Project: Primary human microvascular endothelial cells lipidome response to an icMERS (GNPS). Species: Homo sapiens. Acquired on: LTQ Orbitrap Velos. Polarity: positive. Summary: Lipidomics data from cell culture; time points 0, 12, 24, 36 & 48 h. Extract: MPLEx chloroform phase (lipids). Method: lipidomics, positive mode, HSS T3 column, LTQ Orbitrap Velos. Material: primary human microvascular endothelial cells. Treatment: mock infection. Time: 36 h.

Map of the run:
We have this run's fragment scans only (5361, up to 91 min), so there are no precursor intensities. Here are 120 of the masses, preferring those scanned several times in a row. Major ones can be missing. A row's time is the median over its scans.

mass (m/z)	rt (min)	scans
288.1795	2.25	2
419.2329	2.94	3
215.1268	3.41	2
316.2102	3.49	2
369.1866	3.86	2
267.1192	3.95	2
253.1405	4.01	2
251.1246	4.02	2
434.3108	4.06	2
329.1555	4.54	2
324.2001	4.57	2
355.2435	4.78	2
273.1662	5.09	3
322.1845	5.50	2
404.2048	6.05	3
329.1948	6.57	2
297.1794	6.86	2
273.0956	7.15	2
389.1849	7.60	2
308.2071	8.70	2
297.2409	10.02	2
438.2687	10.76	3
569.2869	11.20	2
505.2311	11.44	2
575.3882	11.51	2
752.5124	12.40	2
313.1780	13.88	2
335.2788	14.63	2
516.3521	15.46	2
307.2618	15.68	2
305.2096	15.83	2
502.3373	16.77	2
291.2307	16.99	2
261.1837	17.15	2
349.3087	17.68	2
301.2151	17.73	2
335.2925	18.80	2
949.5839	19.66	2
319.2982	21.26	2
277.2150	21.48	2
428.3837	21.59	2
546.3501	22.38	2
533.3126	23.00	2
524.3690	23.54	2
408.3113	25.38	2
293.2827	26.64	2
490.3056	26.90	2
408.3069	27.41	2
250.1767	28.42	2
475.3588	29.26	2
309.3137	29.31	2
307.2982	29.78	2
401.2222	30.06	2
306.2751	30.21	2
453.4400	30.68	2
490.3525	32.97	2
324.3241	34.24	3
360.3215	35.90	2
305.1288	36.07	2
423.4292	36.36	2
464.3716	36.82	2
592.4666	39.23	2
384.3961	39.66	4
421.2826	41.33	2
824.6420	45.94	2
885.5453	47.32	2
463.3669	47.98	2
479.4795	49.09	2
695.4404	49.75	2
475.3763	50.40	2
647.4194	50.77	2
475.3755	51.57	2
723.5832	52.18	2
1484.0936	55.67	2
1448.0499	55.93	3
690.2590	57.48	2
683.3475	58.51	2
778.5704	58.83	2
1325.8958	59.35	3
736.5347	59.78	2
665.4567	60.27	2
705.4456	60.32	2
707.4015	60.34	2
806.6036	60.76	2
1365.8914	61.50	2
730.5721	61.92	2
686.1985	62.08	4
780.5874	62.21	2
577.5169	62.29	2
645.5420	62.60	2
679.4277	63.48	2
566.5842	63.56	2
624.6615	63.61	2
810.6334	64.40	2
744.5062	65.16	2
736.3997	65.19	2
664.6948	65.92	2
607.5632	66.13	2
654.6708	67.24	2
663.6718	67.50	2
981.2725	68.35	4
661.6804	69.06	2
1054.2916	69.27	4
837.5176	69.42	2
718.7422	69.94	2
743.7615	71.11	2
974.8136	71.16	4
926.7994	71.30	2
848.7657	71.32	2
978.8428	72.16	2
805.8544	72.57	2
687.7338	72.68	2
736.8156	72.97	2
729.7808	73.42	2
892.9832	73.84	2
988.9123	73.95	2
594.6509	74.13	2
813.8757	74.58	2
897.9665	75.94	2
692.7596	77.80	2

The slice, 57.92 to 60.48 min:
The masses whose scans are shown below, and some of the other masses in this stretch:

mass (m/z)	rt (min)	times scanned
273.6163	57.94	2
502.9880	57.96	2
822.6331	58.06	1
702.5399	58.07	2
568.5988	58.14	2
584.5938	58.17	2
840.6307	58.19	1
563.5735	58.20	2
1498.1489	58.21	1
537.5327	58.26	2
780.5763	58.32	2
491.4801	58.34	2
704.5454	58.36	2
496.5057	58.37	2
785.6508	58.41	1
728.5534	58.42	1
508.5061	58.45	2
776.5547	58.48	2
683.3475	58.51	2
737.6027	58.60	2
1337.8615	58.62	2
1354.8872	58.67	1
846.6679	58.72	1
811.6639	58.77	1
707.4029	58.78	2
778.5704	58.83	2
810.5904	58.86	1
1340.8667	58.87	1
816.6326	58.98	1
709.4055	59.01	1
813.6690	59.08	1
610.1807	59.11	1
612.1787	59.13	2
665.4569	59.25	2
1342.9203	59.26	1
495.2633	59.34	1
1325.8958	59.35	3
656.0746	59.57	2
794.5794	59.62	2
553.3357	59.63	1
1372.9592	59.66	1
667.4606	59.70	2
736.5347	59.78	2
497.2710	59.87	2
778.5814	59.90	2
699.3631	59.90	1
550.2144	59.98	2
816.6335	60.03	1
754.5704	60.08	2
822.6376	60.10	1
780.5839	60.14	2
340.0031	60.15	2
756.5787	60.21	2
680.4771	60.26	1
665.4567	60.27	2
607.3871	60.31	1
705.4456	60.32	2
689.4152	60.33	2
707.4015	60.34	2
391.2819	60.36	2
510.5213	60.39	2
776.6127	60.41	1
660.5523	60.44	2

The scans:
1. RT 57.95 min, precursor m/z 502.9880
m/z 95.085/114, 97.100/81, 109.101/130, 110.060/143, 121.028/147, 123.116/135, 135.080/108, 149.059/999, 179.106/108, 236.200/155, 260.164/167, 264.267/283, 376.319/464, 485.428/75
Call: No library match. No formula scored well. Fragments with one fitting formula: 135.080 C9H11O+, 123.116 C9H15+, 110.060 C6H8NO+, 109.101 C8H13+, 97.100 C7H13+, 95.085 C7H11+.

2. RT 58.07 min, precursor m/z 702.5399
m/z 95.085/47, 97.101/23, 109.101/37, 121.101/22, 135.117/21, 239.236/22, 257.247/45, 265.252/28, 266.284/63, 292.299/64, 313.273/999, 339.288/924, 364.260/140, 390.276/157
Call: Ion formula C39H77NO7P+; adduct and structure open. Likely class: Glycerophospholipids.
Peak assignments:
- m/z 95.085 C7H11+
- m/z 257.247 C16H33O2+
- m/z 266.284 C18H36N+
- m/z 292.299 C20H38N+
- m/z 313.273 C19H37O3+
- m/z 339.288 C21H39O3+
- m/z 364.260 C18H39NO4P+
- m/z 390.276 C20H41NO4P+

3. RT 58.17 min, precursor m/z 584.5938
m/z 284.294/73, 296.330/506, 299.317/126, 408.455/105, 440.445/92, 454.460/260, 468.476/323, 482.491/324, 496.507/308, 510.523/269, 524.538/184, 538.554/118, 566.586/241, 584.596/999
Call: Tentative composition C37H78NO3+.
Peak assignments:
- m/z 284.294 C18H38NO+
- m/z 296.330 C20H42N+
- m/z 408.455 C28H58N+
- m/z 440.445 C28H58NO2+
- m/z 454.460 C29H60NO2+
- m/z 468.476 C30H62NO2+
- m/z 482.491 C31H64NO2+
- m/z 496.507 C32H66NO2+ loss of C5H12O
- m/z 510.523 C33H68NO2+ loss of C4H10O
- m/z 524.538 C34H70NO2+ loss of C3H8O
- m/z 538.554 C35H72NO2+ loss of C2H6O
- m/z 566.586 C37H76NO2+ loss of H2O
- m/z 584.596 precursor

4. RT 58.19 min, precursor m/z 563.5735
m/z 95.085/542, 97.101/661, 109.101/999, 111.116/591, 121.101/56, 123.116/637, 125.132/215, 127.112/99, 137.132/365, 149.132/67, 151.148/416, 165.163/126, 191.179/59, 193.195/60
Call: Ion formula C38H75O2+; adduct and structure open.
Peak assignments:
- m/z 95.085 C7H11+
- m/z 97.101 C7H13+
- m/z 109.101 C8H13+
- m/z 111.116 C8H15+
- m/z 121.101 C9H13+
- m/z 123.116 C9H15+
- m/z 125.132 C9H17+
- m/z 127.112 C8H15O+
- m/z 137.132 C10H17+
- m/z 149.132 C11H17+
- m/z 151.148 C11H19+
- m/z 165.163 C12H21+
- m/z 191.179 C14H23+
- m/z 193.195 C14H25+

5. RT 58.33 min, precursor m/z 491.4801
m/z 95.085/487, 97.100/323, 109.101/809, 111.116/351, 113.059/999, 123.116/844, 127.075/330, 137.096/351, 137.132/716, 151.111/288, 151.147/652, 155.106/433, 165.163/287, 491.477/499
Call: Tentative composition C33H63O2+.
Peak assignments:
- m/z 95.085 C7H11+
- m/z 97.100 C7H13+
- m/z 109.101 C8H13+
- m/z 111.116 C8H15+
- m/z 113.059 C6H9O2+
- m/z 123.116 C9H15+
- m/z 127.075 C7H11O2+
- m/z 137.096 C9H13O+
- m/z 137.132 C10H17+
- m/z 151.111 C10H15O+
- m/z 151.147 C11H19+
- m/z 155.106 C9H15O2+
- m/z 165.163 C12H21+
- m/z 491.477 precursor

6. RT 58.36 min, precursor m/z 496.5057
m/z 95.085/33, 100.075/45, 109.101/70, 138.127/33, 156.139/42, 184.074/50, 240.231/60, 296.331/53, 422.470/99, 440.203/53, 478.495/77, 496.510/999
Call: Level 4: C32H65NO2 | [M+H]+.
Peak assignments:
- m/z 95.085 C7H11+
- m/z 100.075 C5H10NO+
- m/z 109.101 C8H13+
- m/z 138.127 C9H16N+
- m/z 156.139 C9H18NO+
- m/z 240.231 C15H30NO+
- m/z 296.331 C20H42N+
- m/z 422.470 C29H60N+ loss of C3H6O2
- m/z 478.495 C32H64NO+ loss of H2O
- m/z 496.510 precursor

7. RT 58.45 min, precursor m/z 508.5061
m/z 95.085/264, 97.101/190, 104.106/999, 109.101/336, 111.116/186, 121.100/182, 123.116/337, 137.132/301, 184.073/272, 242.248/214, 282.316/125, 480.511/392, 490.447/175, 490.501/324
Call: Ion formula C33H66NO2+; adduct and structure open.
Peak assignments:
- m/z 95.085 C7H11+
- m/z 97.101 C7H13+
- m/z 104.106 C5H14NO+
- m/z 109.101 C8H13+
- m/z 111.116 C8H15+
- m/z 121.100 C9H13+
- m/z 123.116 C9H15+
- m/z 137.132 C10H17+
- m/z 242.248 C15H32NO+
- m/z 480.511 C32H66NO+ loss of CO

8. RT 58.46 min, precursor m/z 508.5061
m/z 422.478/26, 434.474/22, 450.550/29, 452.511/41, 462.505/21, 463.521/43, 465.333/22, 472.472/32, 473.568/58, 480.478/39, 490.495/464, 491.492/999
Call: Tentative composition C33H66NO2+.

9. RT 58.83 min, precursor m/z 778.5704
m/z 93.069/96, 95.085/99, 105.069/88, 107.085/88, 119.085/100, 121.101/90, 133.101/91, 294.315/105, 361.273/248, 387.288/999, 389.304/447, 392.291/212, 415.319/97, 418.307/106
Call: Ion formula C45H81NO7P+; adduct and structure open. Likely class: Glycerophospholipids.
Peak assignments:
- m/z 93.069 C7H9+
- m/z 95.085 C7H11+
- m/z 105.069 C8H9+
- m/z 107.085 C8H11+
- m/z 119.085 C9H11+
- m/z 121.101 C9H13+
- m/z 133.101 C10H13+
- m/z 294.315 C20H40N+
- m/z 361.273 C23H37O3+
- m/z 387.288 C25H39O3+
- m/z 389.304 C25H41O3+
- m/z 392.291 C20H43NO4P+
- m/z 415.319 C27H43O3+
- m/z 418.307 C22H45NO4P+

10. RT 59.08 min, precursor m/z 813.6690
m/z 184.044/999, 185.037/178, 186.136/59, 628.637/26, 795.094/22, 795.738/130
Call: Tentative composition C47H92N2O6P+. The selected precursor is its M+2 isotope peak.

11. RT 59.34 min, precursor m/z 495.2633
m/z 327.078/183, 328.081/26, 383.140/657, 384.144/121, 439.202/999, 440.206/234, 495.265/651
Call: Ion formula C30H40O4P+; adduct and structure open. Likely class: Organic phosphoric acids and derivatives.
Peak assignments:
- m/z 327.078 C18H16O4P+
- m/z 383.140 C22H24O4P+
- m/z 439.202 C26H32O4P+ loss of C4H8
- m/z 495.265 precursor

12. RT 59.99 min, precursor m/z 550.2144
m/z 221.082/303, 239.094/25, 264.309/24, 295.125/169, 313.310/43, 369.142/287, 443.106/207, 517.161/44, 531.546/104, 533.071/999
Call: Reads as siloxane background ion. This scan alone may not settle the call.

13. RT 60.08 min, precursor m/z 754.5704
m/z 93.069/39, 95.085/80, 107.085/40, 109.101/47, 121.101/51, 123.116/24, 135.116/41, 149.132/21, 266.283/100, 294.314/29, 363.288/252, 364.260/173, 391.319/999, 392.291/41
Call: Ion formula C43H81NO7P+; adduct and structure open. Likely class: Glycerophospholipids.
Peak assignments:
- m/z 95.085 C7H11+
- m/z 107.085 C8H11+
- m/z 109.101 C8H13+
- m/z 121.101 C9H13+
- m/z 135.116 C10H15+
- m/z 266.283 C18H36N+
- m/z 363.288 C23H39O3+
- m/z 364.260 C18H39NO4P+
- m/z 391.319 C25H43O3+
- m/z 392.291 C20H43NO4P+

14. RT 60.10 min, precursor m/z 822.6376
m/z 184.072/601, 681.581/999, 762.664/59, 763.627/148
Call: [M+H]+ of PC O-40:5, C48H88NO7P (rule-based lipid annotation).
Peak assignments:
- m/z 184.072 C5H15NO4P+
- m/z 681.581 C45H77O4+

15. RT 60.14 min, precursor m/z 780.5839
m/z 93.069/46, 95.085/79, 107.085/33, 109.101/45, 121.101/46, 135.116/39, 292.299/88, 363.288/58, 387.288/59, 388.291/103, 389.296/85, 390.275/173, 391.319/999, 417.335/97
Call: C45H83NO7P+; most likely C45H82NO7P as [M+H]+. No structure assigned. Likely class: Glycerophospholipids.
Peak assignments:
- m/z 93.069 C7H9+
- m/z 95.085 C7H11+
- m/z 109.101 C8H13+
- m/z 121.101 C9H13+
- m/z 292.299 C20H38N+
- m/z 363.288 C23H39O3+
- m/z 387.288 C25H39O3+
- m/z 390.275 C20H41NO4P+
- m/z 391.319 C25H43O3+
- m/z 417.335 C27H45O3+

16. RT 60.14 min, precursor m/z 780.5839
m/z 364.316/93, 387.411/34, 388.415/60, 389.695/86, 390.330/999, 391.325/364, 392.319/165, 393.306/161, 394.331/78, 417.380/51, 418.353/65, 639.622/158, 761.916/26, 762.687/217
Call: Ion formula C45H83NO7P+; adduct and structure open. This scan alone may not settle the call.

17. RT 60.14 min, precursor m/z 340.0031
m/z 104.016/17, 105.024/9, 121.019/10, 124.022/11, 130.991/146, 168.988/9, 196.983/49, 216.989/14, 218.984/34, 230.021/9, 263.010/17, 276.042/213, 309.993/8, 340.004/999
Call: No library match. Formula candidates: C12H10N3O5S2+ 0.13.

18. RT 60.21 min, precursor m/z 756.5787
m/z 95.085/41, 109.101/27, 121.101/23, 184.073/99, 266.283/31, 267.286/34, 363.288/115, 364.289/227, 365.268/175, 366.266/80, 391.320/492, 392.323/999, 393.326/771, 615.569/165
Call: Tentative composition C43H81NO7P+. The selected precursor is its M+2 isotope peak.

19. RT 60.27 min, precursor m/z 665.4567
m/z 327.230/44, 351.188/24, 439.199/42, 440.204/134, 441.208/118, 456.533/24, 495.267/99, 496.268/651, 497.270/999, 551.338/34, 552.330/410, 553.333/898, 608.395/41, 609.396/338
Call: Tentative composition C42H64O4P+. The selected precursor is its M+2 isotope peak.

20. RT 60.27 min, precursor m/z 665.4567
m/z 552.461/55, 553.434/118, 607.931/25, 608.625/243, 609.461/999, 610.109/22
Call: Tentative composition C42H64O4P+. The selected precursor is its M+2 isotope peak.

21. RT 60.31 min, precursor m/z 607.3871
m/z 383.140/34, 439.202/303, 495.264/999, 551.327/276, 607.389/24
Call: C38H56O4P+; most likely C38H55O4P as [M+H]+. No structure assigned. Likely class: Organic phosphoric acids and derivatives.
Ranked candidates for C38H55O4P [M+H]+:
- CC(C)(C)c1ccc(OP(=O)(Oc2ccc(C(C)(C)C)cc2C(C)(C)C)Oc2ccc(C(C)(C)C)cc2C(C)(C)C)cc1 (in silico) 0.16
- (2-tert-butylphenyl) bis(2,4-ditert-butylphenyl) phosphate, CC(C)(C)c1ccc(OP(=O)(Oc2ccccc2C(C)(C)C)Oc2ccc(C(C)(C)C)cc2C(C)(C)C)c(C(C)(C)C)c1 0.04
- something else 0.80
Peak assignments:
- m/z 439.202 C26H32O4P+
- m/z 495.264 C30H40O4P+
- m/z 551.327 C34H48O4P+ loss of C4H8
- m/z 607.389 precursor

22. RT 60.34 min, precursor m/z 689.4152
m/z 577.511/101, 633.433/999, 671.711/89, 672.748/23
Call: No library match. Formula candidates: C39H62O8P+ 0.15.

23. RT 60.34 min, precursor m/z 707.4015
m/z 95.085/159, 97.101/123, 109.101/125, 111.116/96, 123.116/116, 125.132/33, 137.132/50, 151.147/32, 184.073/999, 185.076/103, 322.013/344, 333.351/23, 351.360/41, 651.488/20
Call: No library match. No formula scored well. Fragments with one fitting formula: 137.132 C10H17+, 123.116 C9H15+, 111.116 C8H15+, 109.101 C8H13+, 97.101 C7H13+, 95.085 C7H11+.

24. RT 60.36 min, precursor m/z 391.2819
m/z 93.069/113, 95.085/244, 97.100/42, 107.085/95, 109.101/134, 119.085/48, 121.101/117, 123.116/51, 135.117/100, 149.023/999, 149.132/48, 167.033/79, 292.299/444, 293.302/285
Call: Tentative composition C24H39O4+.
Peak assignments:
- m/z 93.069 C7H9+
- m/z 95.085 C7H11+
- m/z 97.100 C7H13+
- m/z 107.085 C8H11+
- m/z 109.101 C8H13+
- m/z 119.085 C9H11+
- m/z 121.101 C9H13+
- m/z 123.116 C9H15+
- m/z 135.117 C10H15+
- m/z 149.023 C8H5O3+
- m/z 149.132 C11H17+
- m/z 167.033 C8H7O4+

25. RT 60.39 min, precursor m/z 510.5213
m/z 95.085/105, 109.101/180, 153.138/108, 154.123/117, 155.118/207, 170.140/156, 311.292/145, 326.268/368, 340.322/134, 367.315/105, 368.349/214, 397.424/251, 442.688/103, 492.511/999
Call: Tentative composition C33H68NO2+.
Peak assignments:
- m/z 95.085 C7H11+
- m/z 109.101 C8H13+
- m/z 154.123 C9H16NO+
- m/z 311.292 C20H39O2+
- m/z 368.349 C23H46NO2+
- m/z 492.511 C33H66NO+ loss of H2O

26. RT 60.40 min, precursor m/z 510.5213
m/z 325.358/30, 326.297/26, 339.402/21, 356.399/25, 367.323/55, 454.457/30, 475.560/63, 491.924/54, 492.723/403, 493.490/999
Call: Tentative composition C33H68NO2+.

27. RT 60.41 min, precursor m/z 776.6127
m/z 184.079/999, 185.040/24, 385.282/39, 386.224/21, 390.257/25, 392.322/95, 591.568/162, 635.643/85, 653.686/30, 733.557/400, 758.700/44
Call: Tentative composition C43H87NO8P+. This scan alone may not settle the call. Some main peaks are unassigned, so the spectrum may be mixed.

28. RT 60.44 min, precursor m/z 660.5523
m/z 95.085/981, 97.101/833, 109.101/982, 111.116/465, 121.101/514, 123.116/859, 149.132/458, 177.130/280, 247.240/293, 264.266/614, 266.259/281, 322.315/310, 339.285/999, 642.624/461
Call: Ion formula C41H74NO5+; adduct and structure open.
Peak assignments:
- m/z 95.085 C7H11+
- m/z 97.101 C7H13+
- m/z 109.101 C8H13+
- m/z 111.116 C8H15+
- m/z 121.101 C9H13+
- m/z 123.116 C9H15+
- m/z 149.132 C11H17+
- m/z 264.266 C18H34N+

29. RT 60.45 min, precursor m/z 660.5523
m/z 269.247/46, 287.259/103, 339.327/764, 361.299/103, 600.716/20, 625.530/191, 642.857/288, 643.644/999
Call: Ion formula C41H74NO5+; adduct and structure open. This scan alone may not settle the call. Some main peaks are unassigned, so the spectrum may be mixed.

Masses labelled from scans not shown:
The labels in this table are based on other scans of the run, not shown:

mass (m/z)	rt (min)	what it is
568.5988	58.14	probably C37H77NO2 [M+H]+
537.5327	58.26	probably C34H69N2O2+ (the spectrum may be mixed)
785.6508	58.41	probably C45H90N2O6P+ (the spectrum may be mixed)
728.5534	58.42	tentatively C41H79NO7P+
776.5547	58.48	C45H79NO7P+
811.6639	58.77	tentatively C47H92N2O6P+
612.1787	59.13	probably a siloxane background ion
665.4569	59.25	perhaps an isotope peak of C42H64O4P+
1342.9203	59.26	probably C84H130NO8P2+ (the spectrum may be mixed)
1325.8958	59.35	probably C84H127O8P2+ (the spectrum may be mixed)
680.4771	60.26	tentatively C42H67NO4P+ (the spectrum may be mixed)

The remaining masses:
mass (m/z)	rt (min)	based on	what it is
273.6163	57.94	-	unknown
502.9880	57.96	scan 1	unknown
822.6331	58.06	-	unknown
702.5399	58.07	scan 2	C39H77NO7P+
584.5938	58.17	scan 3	tentatively C37H78NO3+
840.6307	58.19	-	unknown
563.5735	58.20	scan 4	C38H75O2+
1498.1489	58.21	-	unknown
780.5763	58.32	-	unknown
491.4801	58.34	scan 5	tentatively C33H63O2+
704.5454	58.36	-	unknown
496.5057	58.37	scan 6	probably C32H65NO2 [M+H]+
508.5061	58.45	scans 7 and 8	C33H66NO2+
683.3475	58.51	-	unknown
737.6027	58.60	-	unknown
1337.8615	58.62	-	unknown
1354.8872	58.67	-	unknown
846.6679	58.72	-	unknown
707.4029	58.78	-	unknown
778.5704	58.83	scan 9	C45H81NO7P+
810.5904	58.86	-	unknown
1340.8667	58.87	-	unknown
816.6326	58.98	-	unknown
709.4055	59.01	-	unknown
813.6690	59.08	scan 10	perhaps an isotope peak of C47H92N2O6P+
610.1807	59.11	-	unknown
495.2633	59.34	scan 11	C30H40O4P+
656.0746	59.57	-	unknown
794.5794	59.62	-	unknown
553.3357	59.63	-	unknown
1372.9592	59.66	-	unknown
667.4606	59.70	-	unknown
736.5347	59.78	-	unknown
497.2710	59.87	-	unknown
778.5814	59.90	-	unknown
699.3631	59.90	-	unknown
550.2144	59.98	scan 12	probably a siloxane background ion
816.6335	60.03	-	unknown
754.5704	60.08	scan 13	C43H81NO7P+
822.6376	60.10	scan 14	PC O-40:5, C48H88NO7P [M+H]+
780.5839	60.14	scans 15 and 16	probably C45H82NO7P [M+H]+
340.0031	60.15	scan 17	unknown
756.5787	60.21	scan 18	perhaps an isotope peak of C43H81NO7P+
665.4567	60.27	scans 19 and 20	perhaps an isotope peak of C42H64O4P+
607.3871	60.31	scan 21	probably C38H55O4P [M+H]+
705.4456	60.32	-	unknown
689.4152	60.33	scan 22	unknown
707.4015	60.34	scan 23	unknown
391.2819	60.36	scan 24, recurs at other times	tentatively C24H39O4+ (perhaps background, or a peak's tail)
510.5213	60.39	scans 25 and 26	tentatively C33H68NO2+
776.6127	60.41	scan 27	tentatively C43H87NO8P+ (the spectrum may be mixed)
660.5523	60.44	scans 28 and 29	C41H74NO5+